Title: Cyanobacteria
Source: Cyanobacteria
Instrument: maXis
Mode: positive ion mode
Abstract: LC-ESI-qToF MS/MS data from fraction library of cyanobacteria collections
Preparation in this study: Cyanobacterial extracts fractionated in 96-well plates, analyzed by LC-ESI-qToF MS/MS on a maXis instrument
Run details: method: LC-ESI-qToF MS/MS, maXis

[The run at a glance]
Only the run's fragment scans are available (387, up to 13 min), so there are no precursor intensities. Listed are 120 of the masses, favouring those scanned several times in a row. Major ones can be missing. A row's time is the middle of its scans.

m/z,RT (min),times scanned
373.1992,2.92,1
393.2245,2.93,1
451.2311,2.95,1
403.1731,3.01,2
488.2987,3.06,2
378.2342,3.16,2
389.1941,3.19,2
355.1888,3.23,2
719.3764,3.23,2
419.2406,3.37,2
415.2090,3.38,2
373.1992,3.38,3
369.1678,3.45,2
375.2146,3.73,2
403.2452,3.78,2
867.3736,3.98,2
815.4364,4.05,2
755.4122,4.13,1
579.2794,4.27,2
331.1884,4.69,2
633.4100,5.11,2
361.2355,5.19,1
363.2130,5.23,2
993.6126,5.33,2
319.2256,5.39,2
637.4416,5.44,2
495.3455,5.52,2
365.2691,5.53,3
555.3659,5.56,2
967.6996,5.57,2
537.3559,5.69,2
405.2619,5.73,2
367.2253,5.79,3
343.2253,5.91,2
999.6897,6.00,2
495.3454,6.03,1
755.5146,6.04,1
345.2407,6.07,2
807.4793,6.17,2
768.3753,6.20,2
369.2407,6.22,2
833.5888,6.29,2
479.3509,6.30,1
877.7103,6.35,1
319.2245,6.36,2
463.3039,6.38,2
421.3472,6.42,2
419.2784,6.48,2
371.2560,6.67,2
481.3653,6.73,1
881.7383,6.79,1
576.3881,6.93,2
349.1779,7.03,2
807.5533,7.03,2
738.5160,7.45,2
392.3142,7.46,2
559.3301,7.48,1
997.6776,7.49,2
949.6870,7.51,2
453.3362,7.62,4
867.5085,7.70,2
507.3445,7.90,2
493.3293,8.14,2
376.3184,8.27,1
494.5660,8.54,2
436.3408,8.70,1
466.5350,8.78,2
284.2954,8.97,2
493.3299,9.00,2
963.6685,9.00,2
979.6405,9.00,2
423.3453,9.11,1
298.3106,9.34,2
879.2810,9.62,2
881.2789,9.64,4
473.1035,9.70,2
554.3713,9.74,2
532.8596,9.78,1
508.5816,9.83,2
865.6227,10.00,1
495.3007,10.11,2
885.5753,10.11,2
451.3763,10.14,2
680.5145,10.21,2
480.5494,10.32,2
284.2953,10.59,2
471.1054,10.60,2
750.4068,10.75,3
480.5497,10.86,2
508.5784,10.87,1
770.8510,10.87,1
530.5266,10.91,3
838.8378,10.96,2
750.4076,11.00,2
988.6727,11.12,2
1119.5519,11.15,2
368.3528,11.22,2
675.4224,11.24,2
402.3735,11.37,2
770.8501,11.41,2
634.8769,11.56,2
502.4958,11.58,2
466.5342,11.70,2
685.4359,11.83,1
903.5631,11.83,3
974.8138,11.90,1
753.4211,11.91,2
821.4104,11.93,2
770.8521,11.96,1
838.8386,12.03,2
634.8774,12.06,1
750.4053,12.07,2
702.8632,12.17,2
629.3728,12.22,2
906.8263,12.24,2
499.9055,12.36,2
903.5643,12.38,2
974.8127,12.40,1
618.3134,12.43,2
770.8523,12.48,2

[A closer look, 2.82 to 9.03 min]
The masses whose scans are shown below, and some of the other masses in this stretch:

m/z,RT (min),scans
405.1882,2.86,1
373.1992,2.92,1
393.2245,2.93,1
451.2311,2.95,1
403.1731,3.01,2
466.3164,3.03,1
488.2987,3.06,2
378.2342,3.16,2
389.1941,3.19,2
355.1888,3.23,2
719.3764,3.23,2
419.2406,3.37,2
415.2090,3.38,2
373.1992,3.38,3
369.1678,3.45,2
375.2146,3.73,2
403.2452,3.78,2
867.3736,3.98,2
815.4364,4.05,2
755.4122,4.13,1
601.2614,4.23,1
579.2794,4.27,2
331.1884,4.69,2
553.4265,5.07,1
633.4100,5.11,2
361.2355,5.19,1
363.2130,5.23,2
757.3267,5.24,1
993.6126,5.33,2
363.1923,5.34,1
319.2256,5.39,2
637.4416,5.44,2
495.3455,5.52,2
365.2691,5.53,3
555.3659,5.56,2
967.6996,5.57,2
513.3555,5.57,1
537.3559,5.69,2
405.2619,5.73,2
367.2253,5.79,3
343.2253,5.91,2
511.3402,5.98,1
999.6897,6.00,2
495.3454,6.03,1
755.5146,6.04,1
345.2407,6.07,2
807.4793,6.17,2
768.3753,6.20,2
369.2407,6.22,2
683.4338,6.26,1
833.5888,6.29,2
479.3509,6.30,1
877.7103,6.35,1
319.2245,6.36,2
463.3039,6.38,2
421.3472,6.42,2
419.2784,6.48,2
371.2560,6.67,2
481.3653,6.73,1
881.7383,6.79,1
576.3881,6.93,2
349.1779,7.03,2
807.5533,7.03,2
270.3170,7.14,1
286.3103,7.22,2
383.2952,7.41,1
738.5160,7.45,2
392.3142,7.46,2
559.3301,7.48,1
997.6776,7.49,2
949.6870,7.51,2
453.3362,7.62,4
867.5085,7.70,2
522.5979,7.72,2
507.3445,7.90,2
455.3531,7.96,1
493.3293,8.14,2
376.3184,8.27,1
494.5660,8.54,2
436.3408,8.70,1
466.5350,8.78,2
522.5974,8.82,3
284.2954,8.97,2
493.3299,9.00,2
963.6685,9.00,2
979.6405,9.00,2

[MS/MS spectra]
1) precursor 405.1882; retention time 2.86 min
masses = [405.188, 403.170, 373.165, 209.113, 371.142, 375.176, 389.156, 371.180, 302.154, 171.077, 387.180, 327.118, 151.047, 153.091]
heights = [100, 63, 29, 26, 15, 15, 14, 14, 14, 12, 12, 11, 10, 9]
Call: Ion formula probably C20H30NaO7+. Another ion of the same compound would help confirm this.
Peak assignments:
  405.188 = C20H30NaO7+ (precursor)
  389.156 = C19H26NaO7+
  387.180 = C20H28NaO6+
  375.176 = C19H28NaO6+
  373.165 = C19H26NaO6+
  209.113 = C10H18NaO3+
  171.077 = C10H12NaO+
  153.091 = C9H13O2+

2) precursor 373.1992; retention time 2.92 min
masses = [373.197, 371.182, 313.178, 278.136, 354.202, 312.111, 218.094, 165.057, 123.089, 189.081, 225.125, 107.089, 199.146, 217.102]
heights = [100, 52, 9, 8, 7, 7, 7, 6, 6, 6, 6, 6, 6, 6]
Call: Ion formula probably C20H30NaO5+.

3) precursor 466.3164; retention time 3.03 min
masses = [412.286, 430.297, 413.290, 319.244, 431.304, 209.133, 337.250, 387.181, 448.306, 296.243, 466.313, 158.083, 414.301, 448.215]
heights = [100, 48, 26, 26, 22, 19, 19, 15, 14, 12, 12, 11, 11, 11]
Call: [M+H]+ of C26H43NO6: glycocholic acid, CC(CCC(=O)NCC(=O)O)C1CCC2C3C(O)CC4CC(O)CCC4(C)C3CC(O)C12C, or an isomer much like it.
Structure candidates for C26H43NO6 [M+H]+, most likely first:
  glycocholic acid, CC(CCC(=O)NCC(=O)O)C1CCC2C3C(O)CC4CC(O)CCC4(C)C3CC(O)C12C (0.45)
  CC(CCC(=O)NCC(=O)O)C1CCC2C3(O)CCC4CC(O)CCC4(C)C3CC(O)C12C (0.07)
  glycohyocholic acid, CC(CCC(=O)NCC(=O)O)C1CCC2C3C(O)C(O)C4CC(O)CCC4(C)C3CCC12C (0.04)
  CC(CCC(=O)O)C1CCC2C3C(O)CC4CC(O)CC(C(=O)CN)C4(C)C3CC(O)C12C (0.03)
  something else (0.41)
Peak assignments:
  466.313 = C26H44NO6+ (precursor)
  448.306 = C26H42NO5+
  430.297 = C26H40NO4+
  412.286 = C26H38NO3+
  337.250 = C24H33O+
  209.133 = C16H17+

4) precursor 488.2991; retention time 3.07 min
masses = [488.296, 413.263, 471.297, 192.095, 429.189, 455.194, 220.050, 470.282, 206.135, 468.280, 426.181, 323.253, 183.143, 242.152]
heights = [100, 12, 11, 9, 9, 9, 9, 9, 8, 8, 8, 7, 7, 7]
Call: Comes out with scan 3, and together they fit one molecule, C26H43NO6, as [M+H]+ there and [M+Na]+ here. That would make the ion C26H43NNaO6+.
Peak assignments:
  488.296 = C26H43NNaO6+ (precursor)
  470.282 = C26H41NNaO5+
  413.263 = C24H38NaO4+
  323.253 = C18H36NaO3+

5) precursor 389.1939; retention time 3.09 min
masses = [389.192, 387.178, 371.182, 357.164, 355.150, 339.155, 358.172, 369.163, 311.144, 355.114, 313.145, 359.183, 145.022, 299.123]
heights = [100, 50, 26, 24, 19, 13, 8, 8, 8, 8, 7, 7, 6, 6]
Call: Ion formula probably C20H30NaO6+.
Peak assignments:
  389.192 = C20H30NaO6+ (precursor)
  371.182 = C20H28NaO5+
  359.183 = C19H28NaO5+
  357.164 = C19H26NaO5+
  311.144 = C14H24NaO6+
  299.123 = C16H20NaO4+

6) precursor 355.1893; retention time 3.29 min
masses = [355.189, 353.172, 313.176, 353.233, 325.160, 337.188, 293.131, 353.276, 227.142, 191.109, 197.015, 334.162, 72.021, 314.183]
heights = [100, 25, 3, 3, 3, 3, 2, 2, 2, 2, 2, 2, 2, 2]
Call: Ion formula probably C20H28NaO4+. A better scan would help confirm this.

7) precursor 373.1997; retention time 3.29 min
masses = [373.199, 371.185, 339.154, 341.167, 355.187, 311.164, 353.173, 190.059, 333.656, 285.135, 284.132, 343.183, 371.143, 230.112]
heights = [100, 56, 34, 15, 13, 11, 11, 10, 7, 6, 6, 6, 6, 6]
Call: Ion formula probably C20H30NaO5+. A better scan would help confirm this.

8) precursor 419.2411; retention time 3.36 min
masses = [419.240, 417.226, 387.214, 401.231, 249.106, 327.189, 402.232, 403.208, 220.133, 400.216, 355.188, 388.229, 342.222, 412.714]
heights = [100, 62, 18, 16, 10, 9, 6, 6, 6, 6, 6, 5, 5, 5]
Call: Ion formula probably C22H36NaO6+.

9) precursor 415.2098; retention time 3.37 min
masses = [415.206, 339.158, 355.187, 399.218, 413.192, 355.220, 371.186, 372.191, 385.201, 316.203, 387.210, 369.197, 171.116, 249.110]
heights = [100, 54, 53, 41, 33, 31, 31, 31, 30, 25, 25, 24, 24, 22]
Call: Ion formula probably C22H32NaO6+.
Peak assignments:
  415.206 = C22H32NaO6+ (precursor)
  387.210 = C21H32NaO5+
  385.201 = C21H30NaO5+
  355.187 = C20H28NaO4+
  171.116 = C13H15+

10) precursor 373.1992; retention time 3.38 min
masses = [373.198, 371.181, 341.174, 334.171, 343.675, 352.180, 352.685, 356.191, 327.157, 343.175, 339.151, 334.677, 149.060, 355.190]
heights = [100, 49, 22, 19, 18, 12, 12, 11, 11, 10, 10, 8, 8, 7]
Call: Ion formula probably C20H30NaO5+. A better scan would help confirm this.

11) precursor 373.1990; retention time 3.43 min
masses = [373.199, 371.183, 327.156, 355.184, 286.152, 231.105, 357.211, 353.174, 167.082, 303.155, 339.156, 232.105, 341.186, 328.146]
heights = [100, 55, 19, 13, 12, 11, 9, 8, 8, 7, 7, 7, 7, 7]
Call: Ion formula probably C20H30NaO5+.

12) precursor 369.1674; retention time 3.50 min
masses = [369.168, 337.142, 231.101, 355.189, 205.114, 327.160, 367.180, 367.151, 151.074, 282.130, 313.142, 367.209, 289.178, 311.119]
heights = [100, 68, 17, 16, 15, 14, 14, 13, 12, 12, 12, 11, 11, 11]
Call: Ion formula probably C20H26NaO5+. Another ion of the same compound would help confirm this.
Peak assignments:
  369.168 = C20H26NaO5+ (precursor)
  337.142 = C19H22NaO4+

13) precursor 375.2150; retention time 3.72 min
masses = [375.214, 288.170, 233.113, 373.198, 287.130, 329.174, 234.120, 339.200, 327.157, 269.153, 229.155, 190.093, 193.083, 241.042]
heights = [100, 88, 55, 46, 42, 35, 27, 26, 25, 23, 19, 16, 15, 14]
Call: Ion formula probably C20H32NaO5+. A better scan would help confirm this.
Peak assignments:
  375.214 = C20H32NaO5+ (precursor)
  329.174 = C18H26NaO4+
  233.113 = C12H18NaO3+
  229.155 = C14H22NaO+
  193.083 = C9H14NaO3+

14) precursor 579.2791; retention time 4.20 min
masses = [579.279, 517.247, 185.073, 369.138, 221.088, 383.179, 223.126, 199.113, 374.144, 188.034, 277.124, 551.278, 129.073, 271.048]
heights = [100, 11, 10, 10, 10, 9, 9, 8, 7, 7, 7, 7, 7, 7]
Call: C25H48NaO11S+; most likely C25H48O11S as [M+Na]+. No structure assigned. Another ion of the same compound would help confirm this.
Peak assignments:
  579.279 = C25H48NaO11S+ (precursor)
  271.048 = C8H15O8S+
  129.073 = C7H13S+

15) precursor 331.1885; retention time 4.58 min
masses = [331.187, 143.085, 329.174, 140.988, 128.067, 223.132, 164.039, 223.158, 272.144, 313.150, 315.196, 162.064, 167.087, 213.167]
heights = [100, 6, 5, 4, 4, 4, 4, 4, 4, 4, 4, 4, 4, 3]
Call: Ion formula probably C18H28NaO4+. A better scan would help confirm this.

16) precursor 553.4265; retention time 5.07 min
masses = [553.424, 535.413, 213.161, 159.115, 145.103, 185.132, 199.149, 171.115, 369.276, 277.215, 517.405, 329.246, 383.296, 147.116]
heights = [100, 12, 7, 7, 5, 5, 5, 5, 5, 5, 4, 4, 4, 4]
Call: Ion formula probably C36H57O4+.
Peak assignments:
  553.424 = C36H57O4+ (precursor)
  535.413 = C36H55O3+
  517.405 = C36H53O2+
  383.296 = C26H39O2+
  369.276 = C25H37O2+
  329.246 = C22H33O2+
  277.215 = C18H29O2+
  199.149 = C15H19+
  185.132 = C14H17+
  171.115 = C13H15+
  159.115 = C12H15+
  147.116 = C11H15+
  145.103 = C11H13+

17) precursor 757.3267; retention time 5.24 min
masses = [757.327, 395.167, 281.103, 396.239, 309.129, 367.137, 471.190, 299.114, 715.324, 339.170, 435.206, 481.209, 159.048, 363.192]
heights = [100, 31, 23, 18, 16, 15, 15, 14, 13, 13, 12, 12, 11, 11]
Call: C34H54NaO17+; most likely C34H54O17 as [M+Na]+. No structure assigned. A better scan would help confirm this.
Structure candidates for C34H54O17 [M+Na]+, most likely first:
  CCOC(=O)CC(C)OC(=O)CC(C)OC(=O)CC(C)OC(=O)CC(C)OC(=O)CC(C)OC(=O)CC(C)OC(=O)CC(C)OC(=O)CC(C)O (in silico) (0.11)
  CC(CC(=O)O)OC(=O)CC(C)OC(=O)CC(C)OC(=O)CC(C)OC(=O)CC(C)OC(=O)CC(C)OC(=O)CC(C)OC(=O)CC(O)C(C)C (in silico) (0.04)
  something else (0.85)
Peak assignments:
  757.327 = C34H54NaO17+ (precursor)
  715.324 = C34H51O16+
  471.190 = C22H31O11+
  299.114 = C14H19O7+
  281.103 = C14H17O6+

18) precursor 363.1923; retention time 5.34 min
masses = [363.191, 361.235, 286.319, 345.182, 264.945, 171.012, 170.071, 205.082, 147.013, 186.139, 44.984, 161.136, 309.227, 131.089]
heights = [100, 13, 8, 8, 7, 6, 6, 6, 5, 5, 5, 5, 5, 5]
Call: Ion formula probably C22H28NaO3+. Another ion of the same compound would help confirm this.

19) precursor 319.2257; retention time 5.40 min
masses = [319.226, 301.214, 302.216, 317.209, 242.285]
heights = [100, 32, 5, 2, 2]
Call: Ion formula probably C20H31O3+. A better scan would help confirm this.
Peak assignments:
  319.226 = C20H31O3+ (precursor)
  301.214 = C20H29O2+

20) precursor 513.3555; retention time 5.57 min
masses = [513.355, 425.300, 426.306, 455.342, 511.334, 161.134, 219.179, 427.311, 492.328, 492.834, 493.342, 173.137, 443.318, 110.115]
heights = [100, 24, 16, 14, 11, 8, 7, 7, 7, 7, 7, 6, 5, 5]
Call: Ion formula probably C30H50NaO5+.

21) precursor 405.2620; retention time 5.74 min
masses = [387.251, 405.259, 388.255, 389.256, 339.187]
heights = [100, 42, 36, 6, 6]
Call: Ion formula probably C24H37O5+.
Structure candidates for C24H36O5 [M+H]+, most likely first:
  3a-7,12-diketo-cholanic-acid, CC(CCC(=O)O)C1CCC2C3C(=O)CC4CC(O)CCC4(C)C3CC(=O)C12C (0.40)
  something else (0.60)
Peak assignments:
  405.259 = C24H37O5+ (precursor)
  387.251 = C24H35O4+

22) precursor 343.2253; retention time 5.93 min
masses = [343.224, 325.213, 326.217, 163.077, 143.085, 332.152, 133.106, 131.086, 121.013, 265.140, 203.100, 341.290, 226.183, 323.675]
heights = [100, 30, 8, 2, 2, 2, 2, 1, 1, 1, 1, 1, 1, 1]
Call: Ion formula probably C20H32NaO3+.
Peak assignments:
  343.224 = C20H32NaO3+ (precursor)
  325.213 = C20H30NaO2+
  163.077 = C10H11O2+
  131.086 = C10H11+

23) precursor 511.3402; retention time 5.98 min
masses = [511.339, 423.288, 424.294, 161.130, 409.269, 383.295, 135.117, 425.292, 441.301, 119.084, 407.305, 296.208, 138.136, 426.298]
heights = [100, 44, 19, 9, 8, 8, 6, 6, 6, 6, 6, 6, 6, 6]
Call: Ion formula probably C30H48NaO5+.
Peak assignments:
  511.339 = C30H48NaO5+ (precursor)
  135.117 = C10H15+

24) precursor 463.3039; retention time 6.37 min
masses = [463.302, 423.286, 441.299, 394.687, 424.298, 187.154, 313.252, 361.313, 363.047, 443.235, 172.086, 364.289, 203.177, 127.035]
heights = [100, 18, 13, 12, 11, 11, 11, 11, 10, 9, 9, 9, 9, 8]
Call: Composition C25H44NaO6+; not identified further. Another ion of the same compound would help confirm this.

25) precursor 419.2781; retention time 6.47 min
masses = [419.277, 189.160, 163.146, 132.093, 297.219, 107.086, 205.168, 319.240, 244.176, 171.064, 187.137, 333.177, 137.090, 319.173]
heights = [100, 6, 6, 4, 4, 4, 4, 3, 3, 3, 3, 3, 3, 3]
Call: Composition C23H40NaO5+; not identified further. Another ion of the same compound would help confirm this.

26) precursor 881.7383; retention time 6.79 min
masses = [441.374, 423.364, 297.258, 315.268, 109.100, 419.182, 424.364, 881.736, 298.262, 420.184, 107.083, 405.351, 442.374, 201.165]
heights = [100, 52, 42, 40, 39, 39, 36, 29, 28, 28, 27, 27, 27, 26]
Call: Ion formula probably C60H97O4+. The call may need more than this one scan.
Peak assignments:
  881.736 = C60H97O4+ (precursor)
  441.374 = C30H49O2+
  423.364 = C30H47O+
  405.351 = C30H45+
  315.268 = C22H35O+
  297.258 = C22H33+
  201.165 = C15H21+
  109.100 = C8H13+

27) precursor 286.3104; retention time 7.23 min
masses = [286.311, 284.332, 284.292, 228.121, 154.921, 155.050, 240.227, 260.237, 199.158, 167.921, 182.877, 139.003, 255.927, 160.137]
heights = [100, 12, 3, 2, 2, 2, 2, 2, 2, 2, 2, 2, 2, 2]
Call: Ion formula probably C18H40NO+. A better scan would help confirm this.

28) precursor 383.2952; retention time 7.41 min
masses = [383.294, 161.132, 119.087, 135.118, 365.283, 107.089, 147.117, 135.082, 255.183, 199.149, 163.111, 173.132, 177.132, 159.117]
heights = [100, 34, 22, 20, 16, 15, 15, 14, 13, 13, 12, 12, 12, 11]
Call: Ion formula probably C26H39O2+.
Peak assignments:
  383.294 = C26H39O2+ (precursor)
  365.283 = C26H37O+
  199.149 = C15H19+
  173.132 = C13H17+
  163.111 = C11H15O+
  161.132 = C12H17+
  159.117 = C12H15+
  147.117 = C11H15+
  135.118 = C10H15+
  135.082 = C9H11O+
  119.087 = C9H11+

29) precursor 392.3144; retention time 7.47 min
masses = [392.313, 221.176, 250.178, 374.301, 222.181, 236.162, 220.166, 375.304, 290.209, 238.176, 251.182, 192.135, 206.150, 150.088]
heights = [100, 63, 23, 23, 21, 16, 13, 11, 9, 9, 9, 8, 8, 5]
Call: Ion formula probably C24H42NO3+. A better scan would help confirm this.
Peak assignments:
  392.313 = C24H42NO3+ (precursor)
  374.301 = C24H40NO2+
  290.209 = C18H28NO2+
  250.178 = C15H24NO2+
  236.162 = C14H22NO2+

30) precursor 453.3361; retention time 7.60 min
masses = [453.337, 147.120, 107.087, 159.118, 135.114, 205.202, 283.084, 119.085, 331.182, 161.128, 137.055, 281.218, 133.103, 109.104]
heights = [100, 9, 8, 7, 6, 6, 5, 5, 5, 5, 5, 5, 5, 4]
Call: Ion formula probably C30H45O3+.

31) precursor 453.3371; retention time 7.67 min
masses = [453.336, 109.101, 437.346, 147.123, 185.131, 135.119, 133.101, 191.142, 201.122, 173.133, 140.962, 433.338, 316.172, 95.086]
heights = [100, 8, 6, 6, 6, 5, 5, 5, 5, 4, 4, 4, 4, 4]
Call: Ion formula probably C30H45O3+.

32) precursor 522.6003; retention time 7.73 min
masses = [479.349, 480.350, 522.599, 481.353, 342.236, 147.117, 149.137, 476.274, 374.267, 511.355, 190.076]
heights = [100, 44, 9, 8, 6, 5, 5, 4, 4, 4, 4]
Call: Ion formula probably C36H76N+. A better scan would help confirm this. Much of the strong signal is not assigned to this ion.

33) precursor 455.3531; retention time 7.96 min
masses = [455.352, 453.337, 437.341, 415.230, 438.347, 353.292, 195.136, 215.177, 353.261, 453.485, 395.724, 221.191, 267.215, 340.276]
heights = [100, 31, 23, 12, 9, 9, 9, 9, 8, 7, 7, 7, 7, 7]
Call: Ion formula probably C30H47O3+.

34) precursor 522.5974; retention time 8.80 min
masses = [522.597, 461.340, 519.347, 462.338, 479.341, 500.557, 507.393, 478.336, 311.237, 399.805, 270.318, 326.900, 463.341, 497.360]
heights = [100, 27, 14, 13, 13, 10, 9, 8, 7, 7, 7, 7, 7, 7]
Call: Ion formula probably C36H76N+. A better scan would help confirm this.

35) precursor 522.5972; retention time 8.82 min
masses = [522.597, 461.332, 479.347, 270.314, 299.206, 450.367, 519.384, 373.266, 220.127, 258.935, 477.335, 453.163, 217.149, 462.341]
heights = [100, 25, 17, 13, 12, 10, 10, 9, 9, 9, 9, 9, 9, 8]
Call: Ion formula probably C36H76N+. A better scan would help confirm this.

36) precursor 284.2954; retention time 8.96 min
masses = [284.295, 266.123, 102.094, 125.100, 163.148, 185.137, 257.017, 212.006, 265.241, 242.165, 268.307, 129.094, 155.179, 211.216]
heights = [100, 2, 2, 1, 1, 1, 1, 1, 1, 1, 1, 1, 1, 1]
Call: Ion formula probably C18H38NO+.

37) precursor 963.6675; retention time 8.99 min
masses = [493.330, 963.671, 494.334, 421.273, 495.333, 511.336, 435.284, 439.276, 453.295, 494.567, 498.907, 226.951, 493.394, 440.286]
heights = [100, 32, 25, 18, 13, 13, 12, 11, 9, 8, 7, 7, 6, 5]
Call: Composition C60H92NaO8+; not identified further. A better scan would help confirm this.
Peak assignments:
  963.671 = C60H92NaO8+ (precursor)
  493.394 = C30H53O5+

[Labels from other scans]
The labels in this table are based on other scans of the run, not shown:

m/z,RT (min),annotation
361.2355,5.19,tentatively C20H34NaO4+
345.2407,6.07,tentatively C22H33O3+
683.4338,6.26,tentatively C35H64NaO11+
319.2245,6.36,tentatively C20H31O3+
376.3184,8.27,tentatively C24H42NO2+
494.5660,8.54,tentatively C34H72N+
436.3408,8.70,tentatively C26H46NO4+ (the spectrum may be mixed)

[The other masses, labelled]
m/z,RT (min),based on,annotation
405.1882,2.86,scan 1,tentatively C20H30NaO7+
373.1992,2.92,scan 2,tentatively C20H30NaO5+
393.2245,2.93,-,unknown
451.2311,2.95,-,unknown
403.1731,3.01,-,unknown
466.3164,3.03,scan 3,"glycocholic acid or an isomer, C26H43NO6 [M+H]+"
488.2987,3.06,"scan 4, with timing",probably [M+Na]+ of the molecule that gives 466.3164 (glycocholic acid or an isomer)
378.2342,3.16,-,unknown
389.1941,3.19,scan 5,tentatively C20H30NaO6+
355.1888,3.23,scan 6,tentatively C20H28NaO4+
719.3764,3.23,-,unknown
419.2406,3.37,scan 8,tentatively C22H36NaO6+
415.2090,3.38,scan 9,tentatively C22H32NaO6+
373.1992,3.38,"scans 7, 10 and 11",tentatively C20H30NaO5+
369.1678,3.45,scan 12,tentatively C20H26NaO5+
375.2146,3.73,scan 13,tentatively C20H32NaO5+
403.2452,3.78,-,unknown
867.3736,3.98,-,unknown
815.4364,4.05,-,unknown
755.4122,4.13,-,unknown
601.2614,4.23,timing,probably [M+2Na-H]+ of the molecule that gives 579.2794 (C25H48O11S)
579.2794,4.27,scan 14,probably C25H48O11S [M+Na]+
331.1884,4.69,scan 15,tentatively C18H28NaO4+
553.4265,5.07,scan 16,tentatively C36H57O4+
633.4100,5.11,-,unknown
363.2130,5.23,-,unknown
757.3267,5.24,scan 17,probably C34H54O17 [M+Na]+
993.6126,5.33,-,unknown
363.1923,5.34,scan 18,tentatively C22H28NaO3+
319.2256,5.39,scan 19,tentatively C20H31O3+
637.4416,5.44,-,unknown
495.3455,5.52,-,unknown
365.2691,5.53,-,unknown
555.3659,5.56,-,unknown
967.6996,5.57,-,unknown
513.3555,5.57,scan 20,tentatively C30H50NaO5+
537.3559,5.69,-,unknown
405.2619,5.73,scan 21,tentatively C24H37O5+
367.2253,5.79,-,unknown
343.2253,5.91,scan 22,tentatively C20H32NaO3+
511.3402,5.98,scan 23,tentatively C30H48NaO5+
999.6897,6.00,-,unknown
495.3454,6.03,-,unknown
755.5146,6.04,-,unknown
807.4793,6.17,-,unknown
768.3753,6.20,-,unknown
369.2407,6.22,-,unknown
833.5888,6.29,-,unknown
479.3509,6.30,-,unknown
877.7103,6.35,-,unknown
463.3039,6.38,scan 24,probably C25H44NaO6+
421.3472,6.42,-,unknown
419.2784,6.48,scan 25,probably C23H40NaO5+
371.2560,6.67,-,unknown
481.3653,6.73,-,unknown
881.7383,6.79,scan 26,tentatively C60H97O4+
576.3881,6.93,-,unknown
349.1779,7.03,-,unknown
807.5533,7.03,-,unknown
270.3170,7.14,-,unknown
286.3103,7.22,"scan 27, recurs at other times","tentatively C18H40NO+ (perhaps background, or a peak's tail)"
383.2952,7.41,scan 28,tentatively C26H39O2+
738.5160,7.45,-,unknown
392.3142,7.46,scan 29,tentatively C24H42NO3+
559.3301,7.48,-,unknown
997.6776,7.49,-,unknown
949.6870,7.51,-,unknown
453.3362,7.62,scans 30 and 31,tentatively C30H45O3+
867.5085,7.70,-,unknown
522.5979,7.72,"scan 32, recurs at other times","tentatively C36H76N+ (the spectrum may be mixed) (perhaps background, or a peak's tail)"
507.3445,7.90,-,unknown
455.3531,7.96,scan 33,tentatively C30H47O3+
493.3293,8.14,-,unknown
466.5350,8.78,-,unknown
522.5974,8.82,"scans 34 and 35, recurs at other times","tentatively C36H76N+ (perhaps background, or a peak's tail)"
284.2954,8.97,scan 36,tentatively C18H38NO+
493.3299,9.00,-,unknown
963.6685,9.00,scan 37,probably C60H92NaO8+
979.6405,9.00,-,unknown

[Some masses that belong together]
- At 3.03 min, 2 masses probably come from one molecule, glycocholic acid or an isomer (C26H43NO6): 466.3164 [M+H]+ and 488.2987 [M+Na]+.
- At 4.27 min, 2 masses probably come from one molecule, C25H48O11S: 579.2794 [M+Na]+ and 601.2614 [M+2Na-H]+.